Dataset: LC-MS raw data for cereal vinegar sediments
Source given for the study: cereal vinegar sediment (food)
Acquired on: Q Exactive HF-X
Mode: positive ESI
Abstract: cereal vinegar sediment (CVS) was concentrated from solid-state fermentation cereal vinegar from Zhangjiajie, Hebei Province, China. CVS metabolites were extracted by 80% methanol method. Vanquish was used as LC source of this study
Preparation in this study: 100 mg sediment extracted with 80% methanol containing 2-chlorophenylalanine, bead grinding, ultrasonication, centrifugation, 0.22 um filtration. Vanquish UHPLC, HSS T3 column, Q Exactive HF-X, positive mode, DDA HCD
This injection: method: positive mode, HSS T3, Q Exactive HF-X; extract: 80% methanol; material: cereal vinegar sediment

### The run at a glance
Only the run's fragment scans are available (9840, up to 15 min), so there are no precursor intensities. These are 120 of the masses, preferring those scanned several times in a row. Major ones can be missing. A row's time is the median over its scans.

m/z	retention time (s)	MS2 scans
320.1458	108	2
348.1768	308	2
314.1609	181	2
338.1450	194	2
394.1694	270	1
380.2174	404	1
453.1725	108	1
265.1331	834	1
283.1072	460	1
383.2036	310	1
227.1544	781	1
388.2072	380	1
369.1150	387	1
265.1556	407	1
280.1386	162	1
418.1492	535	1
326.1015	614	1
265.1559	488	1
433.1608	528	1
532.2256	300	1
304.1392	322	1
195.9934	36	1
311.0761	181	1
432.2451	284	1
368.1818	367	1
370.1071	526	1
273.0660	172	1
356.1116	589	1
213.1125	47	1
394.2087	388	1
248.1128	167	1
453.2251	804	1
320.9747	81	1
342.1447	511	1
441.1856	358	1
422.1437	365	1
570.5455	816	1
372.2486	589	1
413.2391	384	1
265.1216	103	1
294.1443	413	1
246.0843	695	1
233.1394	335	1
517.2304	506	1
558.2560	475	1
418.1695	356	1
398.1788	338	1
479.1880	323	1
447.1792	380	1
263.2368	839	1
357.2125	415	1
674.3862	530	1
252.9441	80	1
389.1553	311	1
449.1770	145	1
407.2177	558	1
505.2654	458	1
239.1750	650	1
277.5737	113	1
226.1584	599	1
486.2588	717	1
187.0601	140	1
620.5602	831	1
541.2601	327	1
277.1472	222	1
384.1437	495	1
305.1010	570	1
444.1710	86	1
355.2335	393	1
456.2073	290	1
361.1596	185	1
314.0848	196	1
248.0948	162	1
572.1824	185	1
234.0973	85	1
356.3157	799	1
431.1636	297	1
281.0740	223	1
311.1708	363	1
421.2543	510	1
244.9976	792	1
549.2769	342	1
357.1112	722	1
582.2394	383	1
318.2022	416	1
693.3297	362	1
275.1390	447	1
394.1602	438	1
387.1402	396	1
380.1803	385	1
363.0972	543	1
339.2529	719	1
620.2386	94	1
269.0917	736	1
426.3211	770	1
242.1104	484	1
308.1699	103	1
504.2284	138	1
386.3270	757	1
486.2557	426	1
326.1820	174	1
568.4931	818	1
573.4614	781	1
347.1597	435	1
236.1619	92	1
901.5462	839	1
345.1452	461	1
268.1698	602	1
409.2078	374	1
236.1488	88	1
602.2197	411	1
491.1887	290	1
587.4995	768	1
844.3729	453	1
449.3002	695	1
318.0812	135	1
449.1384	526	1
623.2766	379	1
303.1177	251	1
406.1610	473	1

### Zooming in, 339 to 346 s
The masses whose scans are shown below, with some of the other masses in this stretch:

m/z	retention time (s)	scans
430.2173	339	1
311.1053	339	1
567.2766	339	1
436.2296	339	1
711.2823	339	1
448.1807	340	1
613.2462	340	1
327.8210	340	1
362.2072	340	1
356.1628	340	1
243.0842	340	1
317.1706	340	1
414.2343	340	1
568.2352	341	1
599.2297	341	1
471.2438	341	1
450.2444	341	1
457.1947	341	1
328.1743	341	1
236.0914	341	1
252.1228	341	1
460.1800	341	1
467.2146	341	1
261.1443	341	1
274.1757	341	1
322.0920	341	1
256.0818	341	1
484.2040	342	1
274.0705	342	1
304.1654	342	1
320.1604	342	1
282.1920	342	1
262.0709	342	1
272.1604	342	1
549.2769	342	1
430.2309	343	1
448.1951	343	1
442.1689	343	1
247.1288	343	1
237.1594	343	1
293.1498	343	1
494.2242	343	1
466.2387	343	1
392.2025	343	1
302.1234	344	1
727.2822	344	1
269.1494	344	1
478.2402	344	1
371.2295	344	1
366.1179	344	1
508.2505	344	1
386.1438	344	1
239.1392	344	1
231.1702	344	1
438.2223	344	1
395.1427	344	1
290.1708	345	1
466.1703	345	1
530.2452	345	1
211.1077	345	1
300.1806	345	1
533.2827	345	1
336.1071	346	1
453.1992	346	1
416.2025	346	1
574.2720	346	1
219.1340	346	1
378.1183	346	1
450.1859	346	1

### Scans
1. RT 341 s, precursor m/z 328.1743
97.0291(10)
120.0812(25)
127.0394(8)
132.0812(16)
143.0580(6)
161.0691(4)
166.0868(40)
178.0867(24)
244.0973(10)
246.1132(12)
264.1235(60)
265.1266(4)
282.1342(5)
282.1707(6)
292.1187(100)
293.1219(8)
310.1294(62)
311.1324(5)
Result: Fragments with one fitting formula: 132.0812 C9H10N+, 127.0394 C6H7O3+, 120.0812 C8H10N+, 97.0291 C5H5O2+. Commonly read as 120.0812 (phenylalanine immonium), though other structures fit. Formula: undetermined. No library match.

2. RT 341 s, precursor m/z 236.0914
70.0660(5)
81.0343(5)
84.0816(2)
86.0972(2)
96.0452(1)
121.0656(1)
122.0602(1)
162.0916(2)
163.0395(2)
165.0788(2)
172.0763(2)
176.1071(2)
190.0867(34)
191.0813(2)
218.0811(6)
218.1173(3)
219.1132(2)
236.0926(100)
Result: Composition C12H14NO4+; not identified further.
Annotated peaks:
  70.0660 = C4H8N+
  81.0343 = C5H5O+
  84.0816 = C5H10N+
  96.0452 = C5H6NO+
  162.0916 = C10H12NO+ (C2H2O3 lost)
  163.0395 = C9H7O3+ (C3H7NO lost)
  172.0763 = C11H10NO+ (CH2O2 + H2O lost)
  190.0867 = C11H12NO2+ (CH2O2 lost)
  236.0926 = C12H14NO4+ (precursor)

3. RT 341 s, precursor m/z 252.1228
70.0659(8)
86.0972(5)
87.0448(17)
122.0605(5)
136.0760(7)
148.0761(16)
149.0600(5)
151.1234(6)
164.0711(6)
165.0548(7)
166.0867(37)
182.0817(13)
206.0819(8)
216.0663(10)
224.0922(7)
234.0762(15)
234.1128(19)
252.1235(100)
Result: Composition C13H18NO4+; not identified further.
Annotated peaks:
  70.0659 = C4H8N+
  86.0972 = C5H12N+
  87.0448 = C4H7O2+
  122.0605 = C7H8NO+
  136.0760 = C8H10NO+
  148.0761 = C9H10NO+
  149.0600 = C9H9O2+
  164.0711 = C9H10NO2+ (C4H8O2 lost)
  165.0548 = C9H9O3+ (C4H9NO lost)
  166.0867 = C9H12NO2+ (C4H6O2 lost)
  182.0817 = C9H12NO3+ (C4H6O lost)
  206.0819 = C11H12NO3+ (C2H6O lost)
  224.0922 = C11H14NO4+ (C2H4 lost)
  234.1128 = C13H16NO3+ (H2O lost)
  252.1235 = C13H18NO4+ (precursor)

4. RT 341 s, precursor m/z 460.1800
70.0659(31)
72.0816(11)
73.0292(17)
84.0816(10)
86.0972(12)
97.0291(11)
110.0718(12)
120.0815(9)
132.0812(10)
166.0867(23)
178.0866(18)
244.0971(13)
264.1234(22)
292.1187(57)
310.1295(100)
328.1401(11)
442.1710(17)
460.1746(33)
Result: Ion C20H30NO11+, likely [M+H]+ of C20H29NO11; structure open. Class: Carboxylic acids and derivatives.
Annotated peaks:
  70.0659 = C4H8N+
  72.0816 = C4H10N+
  73.0292 = C3H5O2+
  84.0816 = C5H10N+
  86.0972 = C5H12N+
  97.0291 = C5H5O2+
  120.0815 = C8H10N+
  132.0812 = C9H10N+
  166.0867 = C9H12NO2+
  178.0866 = C10H12NO2+
  244.0971 = C14H14NO3+
  264.1234 = C14H18NO4+
  292.1187 = C15H18NO5+
  310.1295 = C15H20NO6+
  328.1401 = C15H22NO7+

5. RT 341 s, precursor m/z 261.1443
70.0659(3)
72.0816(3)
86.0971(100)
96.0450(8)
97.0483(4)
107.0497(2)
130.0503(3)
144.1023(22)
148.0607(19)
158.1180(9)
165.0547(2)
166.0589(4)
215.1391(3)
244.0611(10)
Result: Tentatively 2-[[(2S)-2-aminohexanoyl]amino]pentanedioic acid, CCCCC(N)C(=O)NC(CCC(=O)O)C(=O)O or a related isomer (C11H20N2O5, [M+H]+). Class: Carboxylic acids and derivatives.
Annotated peaks:
  86.0971 = C5H12N+
  96.0450 = C5H6NO+
  144.1023 = C7H14NO2+
  148.0607 = C5H10NO4+
  158.1180 = C8H16NO2+

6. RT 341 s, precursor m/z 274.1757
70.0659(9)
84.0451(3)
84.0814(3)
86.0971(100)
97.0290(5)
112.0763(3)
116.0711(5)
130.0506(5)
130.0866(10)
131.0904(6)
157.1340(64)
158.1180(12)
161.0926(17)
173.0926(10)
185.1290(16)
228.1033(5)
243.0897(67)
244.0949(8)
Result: Ion C12H24N3O4+, likely [M+H]+ of C12H23N3O4; structure open.
Annotated peaks:
  70.0659 = C4H8N+
  86.0971 = C5H12N+
  97.0290 = C5H5O2+
  116.0711 = C5H10NO2+
  130.0506 = C5H8NO3+
  130.0866 = C6H12NO2+
  157.1340 = C8H17N2O+
  158.1180 = C8H16NO2+
  161.0926 = C6H13N2O3+
  173.0926 = C7H13N2O3+
  185.1290 = C9H17N2O2+ (C3H7NO2 lost)

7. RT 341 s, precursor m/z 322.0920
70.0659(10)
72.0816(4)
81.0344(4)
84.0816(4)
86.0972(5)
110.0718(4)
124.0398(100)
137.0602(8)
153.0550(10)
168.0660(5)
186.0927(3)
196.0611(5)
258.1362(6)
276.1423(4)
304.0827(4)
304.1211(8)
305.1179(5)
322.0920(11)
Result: Best ion formula, uncertain: C15H16NO7+.
Annotated peaks:
  70.0659 = C4H8N+
  72.0816 = C4H10N+
  124.0398 = C6H6NO2+
  137.0602 = C8H9O2+
  153.0550 = C8H9O3+
  168.0660 = C8H10NO3+
  196.0611 = C9H10NO4+
  322.0920 = C15H16NO7+ (precursor)

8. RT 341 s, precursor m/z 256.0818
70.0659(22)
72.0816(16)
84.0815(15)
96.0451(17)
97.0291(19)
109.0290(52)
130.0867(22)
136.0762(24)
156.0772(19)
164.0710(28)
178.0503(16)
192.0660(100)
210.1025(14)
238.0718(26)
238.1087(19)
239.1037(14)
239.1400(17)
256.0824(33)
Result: Composition C11H14NO6+; not identified further.
Annotated peaks:
  70.0659 = C4H8N+
  72.0816 = C4H10N+
  84.0815 = C5H10N+
  96.0451 = C5H6NO+
  97.0291 = C5H5O2+
  109.0290 = C6H5O2+
  136.0762 = C8H10NO+
  164.0710 = C9H10NO2+ (C2H4O4 lost)
  178.0503 = C9H8NO3+ (C2H6O3 lost)
  192.0660 = C10H10NO3+ (CH2O2 + H2O lost)
  238.0718 = C11H12NO5+ (H2O lost)
  256.0824 = C11H14NO6+ (precursor)

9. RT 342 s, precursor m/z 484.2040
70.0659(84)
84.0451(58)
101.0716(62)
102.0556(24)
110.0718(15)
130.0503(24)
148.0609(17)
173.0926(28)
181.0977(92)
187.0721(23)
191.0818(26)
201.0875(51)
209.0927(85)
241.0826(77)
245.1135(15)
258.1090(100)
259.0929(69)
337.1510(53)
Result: Ion C20H30N5O9+, likely [M+H]+ of C20H29N5O9; structure open. Class: Polypeptides.
Annotated peaks:
  70.0659 = C4H8N+
  84.0451 = C4H6NO+
  101.0716 = C4H9N2O+
  102.0556 = C4H8NO2+
  110.0718 = C5H8N3+
  130.0503 = C5H8NO3+
  148.0609 = C5H10NO4+
  173.0926 = C7H13N2O3+
  181.0977 = C9H13N2O2+
  187.0721 = C7H11N2O4+
  191.0818 = C10H11N2O2+
  201.0875 = C8H13N2O4+
  209.0927 = C10H13N2O3+
  241.0826 = C10H13N2O5+
  245.1135 = C10H17N2O5+
  258.1090 = C10H16N3O5+
  259.0929 = C10H15N2O6+
  337.1510 = C14H25O9+

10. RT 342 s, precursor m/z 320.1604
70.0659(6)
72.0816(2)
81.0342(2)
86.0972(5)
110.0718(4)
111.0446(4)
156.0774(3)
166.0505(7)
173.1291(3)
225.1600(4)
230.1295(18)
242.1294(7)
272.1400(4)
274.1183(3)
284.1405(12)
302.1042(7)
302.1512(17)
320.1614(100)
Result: Level 4: C16H22N3O4+.
Annotated peaks:
  70.0659 = C4H8N+
  72.0816 = C4H10N+
  81.0342 = C5H5O+
  86.0972 = C5H12N+
  110.0718 = C5H8N3+
  111.0446 = C6H7O2+
  156.0774 = C6H10N3O2+
  166.0505 = C8H8NO3+
  173.1291 = C8H17N2O2+
  230.1295 = C13H16N3O+ (C3H6O3 lost)
  242.1294 = C14H16N3O+ (C2H6O3 lost)
  272.1400 = C15H18N3O2+ (CH4O2 lost)
  284.1405 = C16H18N3O2+ (2 H2O lost)
  302.1512 = C16H20N3O3+ (H2O lost)
  320.1614 = C16H22N3O4+ (precursor)

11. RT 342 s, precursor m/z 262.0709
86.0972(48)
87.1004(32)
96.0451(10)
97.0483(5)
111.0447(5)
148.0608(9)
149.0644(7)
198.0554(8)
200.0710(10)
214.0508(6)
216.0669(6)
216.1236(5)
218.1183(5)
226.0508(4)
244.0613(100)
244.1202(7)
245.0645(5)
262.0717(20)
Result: Ion C13H12NO5+, likely [M+H]+ of C13H11NO5; structure open.
Annotated peaks:
  96.0451 = C5H6NO+
  111.0447 = C6H7O2+
  198.0554 = C12H8NO2+ (CH2O2 + H2O lost)
  200.0710 = C12H10NO2+ (CH2O3 lost)
  214.0508 = C12H8NO3+ (CH4O2 lost)
  216.0669 = C12H10NO3+ (CH2O2 lost)
  226.0508 = C13H8NO3+ (2 H2O lost)
  244.0613 = C13H10NO4+ (H2O lost)
  262.0717 = C13H12NO5+ (precursor)

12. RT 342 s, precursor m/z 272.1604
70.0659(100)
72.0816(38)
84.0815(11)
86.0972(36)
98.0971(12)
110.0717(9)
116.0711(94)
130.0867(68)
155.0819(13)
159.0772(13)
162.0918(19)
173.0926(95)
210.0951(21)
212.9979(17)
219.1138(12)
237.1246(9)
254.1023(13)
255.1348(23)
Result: Ion C12H22N3O4+, likely [M+H]+ of C12H21N3O4; structure open.
Annotated peaks:
  70.0659 = C4H8N+
  72.0816 = C4H10N+
  84.0815 = C5H10N+
  86.0972 = C5H12N+
  98.0971 = C6H12N+
  110.0717 = C5H8N3+
  116.0711 = C5H10NO2+
  130.0867 = C6H12NO2+
  155.0819 = C7H11N2O2+
  159.0772 = C6H11N2O3+
  162.0918 = C10H12NO+
  173.0926 = C7H13N2O3+ (C5H9NO lost)
  219.1138 = C12H15N2O2+ (2 H2O + NH3 lost)
  237.1246 = C12H17N2O3+ (H2O + NH3 lost)
  255.1348 = C12H19N2O4+ (NH3 lost)

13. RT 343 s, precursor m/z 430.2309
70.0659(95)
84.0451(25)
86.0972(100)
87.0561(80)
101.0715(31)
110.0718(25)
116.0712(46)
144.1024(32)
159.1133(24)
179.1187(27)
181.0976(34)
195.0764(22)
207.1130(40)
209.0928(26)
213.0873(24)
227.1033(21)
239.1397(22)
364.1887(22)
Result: Fragments with one fitting formula: 159.1133 C7H15N2O2+, 144.1024 C7H14NO2+, 116.0712 C5H10NO2+, 110.0718 C5H8N3+, 101.0715 C4H9N2O+, 87.0561 C3H7N2O+, 86.0972 C5H12N+, 84.0451 C4H6NO+, 70.0659 C4H8N+. Commonly read as 110.0718 (histidine immonium), 86.0972 (leucine or isoleucine immonium), 84.0451 (glutamate or glutamine fragment), though other structures fit. Formula: undetermined. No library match.

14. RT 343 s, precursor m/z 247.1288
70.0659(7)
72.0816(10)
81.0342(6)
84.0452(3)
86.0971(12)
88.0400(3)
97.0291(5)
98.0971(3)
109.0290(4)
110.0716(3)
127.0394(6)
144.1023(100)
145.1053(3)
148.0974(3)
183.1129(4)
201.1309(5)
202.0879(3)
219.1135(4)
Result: Ion C10H19N2O5+, likely [M+H]+ of C10H18N2O5; structure open. Class: Carboxylic acids and derivatives.
Annotated peaks:
  70.0659 = C4H8N+
  72.0816 = C4H10N+
  81.0342 = C5H5O+
  86.0971 = C5H12N+
  97.0291 = C5H5O2+
  127.0394 = C6H7O3+
  144.1023 = C7H14NO2+

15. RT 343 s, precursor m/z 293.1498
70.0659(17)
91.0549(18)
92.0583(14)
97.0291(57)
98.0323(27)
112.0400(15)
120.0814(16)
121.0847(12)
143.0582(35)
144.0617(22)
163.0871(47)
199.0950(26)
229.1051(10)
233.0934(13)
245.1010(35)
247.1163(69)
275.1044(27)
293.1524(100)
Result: Composition C15H21N2O4+; not identified further. This ion alone may not settle the call.
Annotated peaks:
  70.0659 = C4H8N+
  91.0549 = C7H7+
  97.0291 = C5H5O2+
  112.0400 = C5H6NO2+
  120.0814 = C8H10N+
  163.0871 = C9H11N2O+
  233.0934 = C12H13N2O3+ (C3H8O lost)
  293.1524 = C15H21N2O4+ (precursor)

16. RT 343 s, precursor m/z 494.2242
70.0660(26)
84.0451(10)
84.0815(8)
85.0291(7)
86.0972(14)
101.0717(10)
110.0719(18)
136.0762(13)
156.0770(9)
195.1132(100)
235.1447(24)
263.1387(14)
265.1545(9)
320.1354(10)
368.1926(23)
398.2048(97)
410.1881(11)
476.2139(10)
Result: Fragments with one fitting formula: 156.0770 C6H10N3O2+, 136.0762 C8H10NO+, 110.0719 C5H8N3+, 101.0717 C4H9N2O+, 86.0972 C5H12N+, 85.0291 C4H5O2+, 84.0815 C5H10N+, 84.0451 C4H6NO+, 70.0660 C4H8N+. Commonly read as 110.0719 (histidine immonium), 70.0660 (proline immonium), though other structures fit. Formula candidates: C22H32N5O8+, score 0.33. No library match.

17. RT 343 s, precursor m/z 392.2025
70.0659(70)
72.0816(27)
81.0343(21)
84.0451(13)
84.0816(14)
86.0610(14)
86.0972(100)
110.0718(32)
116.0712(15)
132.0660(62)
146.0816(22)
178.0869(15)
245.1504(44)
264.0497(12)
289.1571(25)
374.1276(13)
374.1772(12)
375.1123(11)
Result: Fragments with one fitting formula: 146.0816 C6H12NO3+, 132.0660 C5H10NO3+, 116.0712 C5H10NO2+, 110.0718 C5H8N3+, 86.0972 C5H12N+, 86.0610 C4H8NO+, 84.0816 C5H10N+, 84.0451 C4H6NO+, 81.0343 C5H5O+, 72.0816 C4H10N+, 70.0659 C4H8N+. Commonly read as 110.0718 (histidine immonium), 86.0972 (leucine or isoleucine immonium), 70.0659 (proline immonium), though other structures fit. Formula candidates: C16H30N3O8+, score 0.48. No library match.

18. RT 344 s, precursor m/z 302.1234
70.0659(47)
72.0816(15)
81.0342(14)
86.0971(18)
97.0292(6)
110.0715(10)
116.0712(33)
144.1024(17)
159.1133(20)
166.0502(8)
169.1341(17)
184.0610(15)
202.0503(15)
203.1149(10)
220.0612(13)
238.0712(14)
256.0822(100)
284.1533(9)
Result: Best ion formula, uncertain: C13H20NO7+.
Annotated peaks:
  70.0659 = C4H8N+
  72.0816 = C4H10N+
  81.0342 = C5H5O+
  86.0971 = C5H12N+
  97.0292 = C5H5O2+
  116.0712 = C5H10NO2+
  144.1024 = C7H14NO2+
  166.0502 = C8H8NO3+
  184.0610 = C8H10NO4+
  202.0503 = C11H8NO3+
  220.0612 = C11H10NO4+
  238.0712 = C11H12NO5+
  256.0822 = C11H14NO6+ (C2H6O lost)

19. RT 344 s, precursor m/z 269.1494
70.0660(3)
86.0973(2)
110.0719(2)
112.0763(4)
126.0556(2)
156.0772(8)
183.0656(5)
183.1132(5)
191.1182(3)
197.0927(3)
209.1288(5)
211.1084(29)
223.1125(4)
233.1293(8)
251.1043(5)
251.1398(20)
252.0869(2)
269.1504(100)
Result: Composition C13H21N2O4+; not identified further.
Annotated peaks:
  70.0660 = C4H8N+
  86.0973 = C5H12N+
  112.0763 = C6H10NO+
  126.0556 = C6H8NO2+
  183.0656 = C9H11O4+ (C4H10N2 lost)
  183.1132 = C9H15N2O2+ (C4H6O2 lost)
  191.1182 = C11H15N2O+ (C2H6O3 lost)
  197.0927 = C9H13N2O3+ (C4H8O lost)
  209.1288 = C11H17N2O2+ (C2H4O2 lost)
  211.1084 = C10H15N2O3+ (C3H6O lost)
  233.1293 = C13H17N2O2+ (2 H2O lost)
  251.1398 = C13H19N2O3+ (H2O lost)
  269.1504 = C13H21N2O4+ (precursor)

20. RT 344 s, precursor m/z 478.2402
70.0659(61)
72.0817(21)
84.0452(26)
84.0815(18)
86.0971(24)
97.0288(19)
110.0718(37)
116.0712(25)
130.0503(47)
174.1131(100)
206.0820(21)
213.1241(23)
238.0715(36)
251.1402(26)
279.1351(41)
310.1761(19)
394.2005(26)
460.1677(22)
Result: Fragments with one fitting formula: 174.1131 C8H16NO3+, 130.0503 C5H8NO3+, 116.0712 C5H10NO2+, 110.0718 C5H8N3+, 97.0288 C5H5O2+, 86.0971 C5H12N+, 84.0815 C5H10N+, 84.0452 C4H6NO+, 72.0817 C4H10N+, 70.0659 C4H8N+. Commonly read as 110.0718 (histidine immonium), 86.0971 (leucine or isoleucine immonium), 84.0815 (lysine or pipecolate immonium), though other structures fit. Formula: undetermined. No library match.

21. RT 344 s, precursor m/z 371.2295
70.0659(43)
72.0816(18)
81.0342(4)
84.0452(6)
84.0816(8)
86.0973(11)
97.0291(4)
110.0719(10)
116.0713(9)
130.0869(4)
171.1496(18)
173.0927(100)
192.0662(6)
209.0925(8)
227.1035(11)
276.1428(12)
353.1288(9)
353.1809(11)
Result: Ion C17H31N4O5+, likely [M+H]+ of C17H30N4O5; structure open.
Annotated peaks:
  70.0659 = C4H8N+
  72.0816 = C4H10N+
  81.0342 = C5H5O+
  84.0452 = C4H6NO+
  84.0816 = C5H10N+
  86.0973 = C5H12N+
  110.0719 = C5H8N3+
  116.0713 = C5H10NO2+
  130.0869 = C6H12NO2+
  171.1496 = C9H19N2O+
  173.0927 = C7H13N2O3+
  192.0662 = C10H10NO3+
  209.0925 = C10H13N2O3+
  227.1035 = C10H15N2O4+

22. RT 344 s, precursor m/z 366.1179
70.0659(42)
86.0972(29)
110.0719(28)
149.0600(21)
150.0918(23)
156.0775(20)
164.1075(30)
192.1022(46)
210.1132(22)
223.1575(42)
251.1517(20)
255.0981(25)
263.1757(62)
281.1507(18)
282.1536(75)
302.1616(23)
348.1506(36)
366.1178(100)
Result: Fragments with one fitting formula: 164.1075 C10H14NO+, 156.0775 C6H10N3O2+, 150.0918 C9H12NO+, 110.0719 C5H8N3+, 86.0972 C5H12N+, 70.0659 C4H8N+. Commonly read as 110.0719 (histidine immonium), 86.0972 (leucine or isoleucine immonium), 70.0659 (proline immonium), though other structures fit. Formula: undetermined. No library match.

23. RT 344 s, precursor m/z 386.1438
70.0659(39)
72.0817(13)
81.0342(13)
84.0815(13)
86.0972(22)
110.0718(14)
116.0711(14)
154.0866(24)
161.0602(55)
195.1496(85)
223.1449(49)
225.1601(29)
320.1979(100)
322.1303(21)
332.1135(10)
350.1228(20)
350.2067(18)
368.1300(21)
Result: Mass differences fit CH2O2 + H2O to 322.1303. Fragments with one fitting formula: 154.0866 C8H12NO2+, 116.0711 C5H10NO2+, 110.0718 C5H8N3+, 86.0972 C5H12N+, 84.0815 C5H10N+, 81.0342 C5H5O+, 70.0659 C4H8N+. Commonly read as 86.0972 (leucine or isoleucine immonium), 70.0659 (proline immonium), though other structures fit. Formula: undetermined. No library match.

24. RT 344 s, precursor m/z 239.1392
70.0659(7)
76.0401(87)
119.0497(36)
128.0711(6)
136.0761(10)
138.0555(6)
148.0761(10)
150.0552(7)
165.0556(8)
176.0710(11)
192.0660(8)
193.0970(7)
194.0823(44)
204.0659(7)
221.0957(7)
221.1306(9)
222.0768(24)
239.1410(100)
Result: Best ion formula, uncertain: C12H19N2O3+.
Annotated peaks:
  70.0659 = C4H8N+
  76.0401 = C2H6NO2+
  119.0497 = C8H7O+
  128.0711 = C6H10NO2+
  136.0761 = C8H10NO+
  138.0555 = C7H8NO2+
  148.0761 = C9H10NO+ (C3H9NO2 lost)
  150.0552 = C8H8NO2+ (C4H11NO lost)
  165.0556 = C9H9O3+ (C3H10N2 lost)
  176.0710 = C10H10NO2+
  194.0823 = C10H12NO3+ (C2H7N lost)
  239.1410 = C12H19N2O3+ (precursor)

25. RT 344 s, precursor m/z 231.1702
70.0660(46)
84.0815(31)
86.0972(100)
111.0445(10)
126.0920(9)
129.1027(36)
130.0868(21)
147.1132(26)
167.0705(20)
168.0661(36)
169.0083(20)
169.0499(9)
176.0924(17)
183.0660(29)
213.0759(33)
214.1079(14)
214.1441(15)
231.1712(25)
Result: Ion C11H23N2O3+, likely [M+H]+ of C11H22N2O3; structure open. Class: Carboxylic acids and derivatives.
Annotated peaks:
  70.0660 = C4H8N+
  84.0815 = C5H10N+
  86.0972 = C5H12N+
  111.0445 = C6H7O2+
  126.0920 = C7H12NO+
  129.1027 = C6H13N2O+
  130.0868 = C6H12NO2+
  147.1132 = C6H15N2O2+ (C5H8O lost)
  214.1441 = C11H20NO3+ (NH3 lost)
  231.1712 = C11H23N2O3+ (precursor)

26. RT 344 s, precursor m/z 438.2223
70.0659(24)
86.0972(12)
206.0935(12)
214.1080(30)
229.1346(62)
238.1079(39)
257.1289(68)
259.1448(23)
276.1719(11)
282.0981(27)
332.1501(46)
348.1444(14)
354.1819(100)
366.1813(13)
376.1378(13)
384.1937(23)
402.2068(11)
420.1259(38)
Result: Mass differences fit 3 H2O to 384.1937, C6H10O5 to 276.1719. Fragments with one fitting formula: 86.0972 C5H12N+, 70.0659 C4H8N+. Commonly read as 70.0659 (proline immonium), though other structures fit. Formula: undetermined. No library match.

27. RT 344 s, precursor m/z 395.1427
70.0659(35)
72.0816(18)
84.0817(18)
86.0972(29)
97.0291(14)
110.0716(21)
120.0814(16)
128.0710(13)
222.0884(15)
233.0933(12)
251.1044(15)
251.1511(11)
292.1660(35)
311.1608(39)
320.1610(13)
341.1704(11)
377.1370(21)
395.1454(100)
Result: Fragments with one fitting formula: 128.0710 C6H10NO2+, 120.0814 C8H10N+, 110.0716 C5H8N3+, 97.0291 C5H5O2+, 86.0972 C5H12N+, 84.0817 C5H10N+, 72.0816 C4H10N+, 70.0659 C4H8N+. Commonly read as 120.0814 (phenylalanine immonium), 110.0716 (histidine immonium), 86.0972 (leucine or isoleucine immonium), though other structures fit. Formula: undetermined. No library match.

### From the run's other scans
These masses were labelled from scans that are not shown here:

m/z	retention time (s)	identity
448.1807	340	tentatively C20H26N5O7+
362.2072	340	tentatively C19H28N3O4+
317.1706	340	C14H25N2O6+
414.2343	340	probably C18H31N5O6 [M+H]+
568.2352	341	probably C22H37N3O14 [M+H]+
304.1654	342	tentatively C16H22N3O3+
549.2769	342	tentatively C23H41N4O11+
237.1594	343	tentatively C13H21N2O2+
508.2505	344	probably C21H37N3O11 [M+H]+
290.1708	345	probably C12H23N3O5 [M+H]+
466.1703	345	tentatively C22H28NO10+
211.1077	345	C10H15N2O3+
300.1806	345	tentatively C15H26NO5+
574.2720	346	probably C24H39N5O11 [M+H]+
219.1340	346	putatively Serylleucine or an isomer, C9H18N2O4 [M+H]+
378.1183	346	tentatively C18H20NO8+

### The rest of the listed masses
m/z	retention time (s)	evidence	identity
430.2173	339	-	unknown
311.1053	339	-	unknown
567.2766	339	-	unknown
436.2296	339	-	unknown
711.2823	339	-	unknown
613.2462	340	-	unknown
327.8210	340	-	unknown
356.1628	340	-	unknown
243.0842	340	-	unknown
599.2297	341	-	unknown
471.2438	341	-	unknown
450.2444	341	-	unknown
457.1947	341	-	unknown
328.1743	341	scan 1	unknown
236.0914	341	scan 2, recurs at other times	C12H14NO4+ (perhaps background, or a peak's tail)
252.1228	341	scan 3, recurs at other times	C13H18NO4+ (perhaps background, or a peak's tail)
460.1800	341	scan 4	probably C20H29NO11 [M+H]+
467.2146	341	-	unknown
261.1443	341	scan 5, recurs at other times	tentatively 2-[[(2S)-2-aminohexanoyl]amino]pentanedioic acid or an isomer, C11H20N2O5 [M+H]+ (perhaps background, or a peak's tail)
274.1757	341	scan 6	probably C12H23N3O4 [M+H]+
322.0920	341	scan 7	tentatively C15H16NO7+
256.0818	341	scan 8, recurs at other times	C11H14NO6+ (perhaps background, or a peak's tail)
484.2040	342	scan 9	probably C20H29N5O9 [M+H]+
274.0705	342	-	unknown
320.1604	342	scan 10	C16H22N3O4+
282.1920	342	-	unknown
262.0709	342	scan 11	probably C13H11NO5 [M+H]+
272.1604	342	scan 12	probably C12H21N3O4 [M+H]+
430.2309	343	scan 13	unknown
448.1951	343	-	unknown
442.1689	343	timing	probably [M+H-H2O]+ of the molecule that gives 460.1800 (C20H29NO11)
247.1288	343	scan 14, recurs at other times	probably C10H18N2O5 [M+H]+ (perhaps background, or a peak's tail)
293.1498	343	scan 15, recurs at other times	probably C15H21N2O4+ (perhaps background, or a peak's tail)
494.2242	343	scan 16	unknown
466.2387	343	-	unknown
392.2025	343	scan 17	unknown
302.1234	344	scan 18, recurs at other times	tentatively C13H20NO7+ (perhaps background, or a peak's tail)
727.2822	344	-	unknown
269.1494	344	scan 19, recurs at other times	C13H21N2O4+ (perhaps background, or a peak's tail)
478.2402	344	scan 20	unknown
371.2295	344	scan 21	probably C17H30N4O5 [M+H]+
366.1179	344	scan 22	unknown
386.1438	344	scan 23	unknown
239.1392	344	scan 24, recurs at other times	tentatively C12H19N2O3+ (perhaps background, or a peak's tail)
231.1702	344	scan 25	probably C11H22N2O3 [M+H]+
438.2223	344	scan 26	unknown
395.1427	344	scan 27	unknown
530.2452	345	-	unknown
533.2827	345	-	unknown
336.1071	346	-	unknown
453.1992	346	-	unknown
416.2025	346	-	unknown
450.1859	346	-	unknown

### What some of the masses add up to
- At 341 s, 2 masses probably come from one molecule, C20H29NO11: 460.1800 [M+H]+ and 442.1689 [M+H-H2O]+.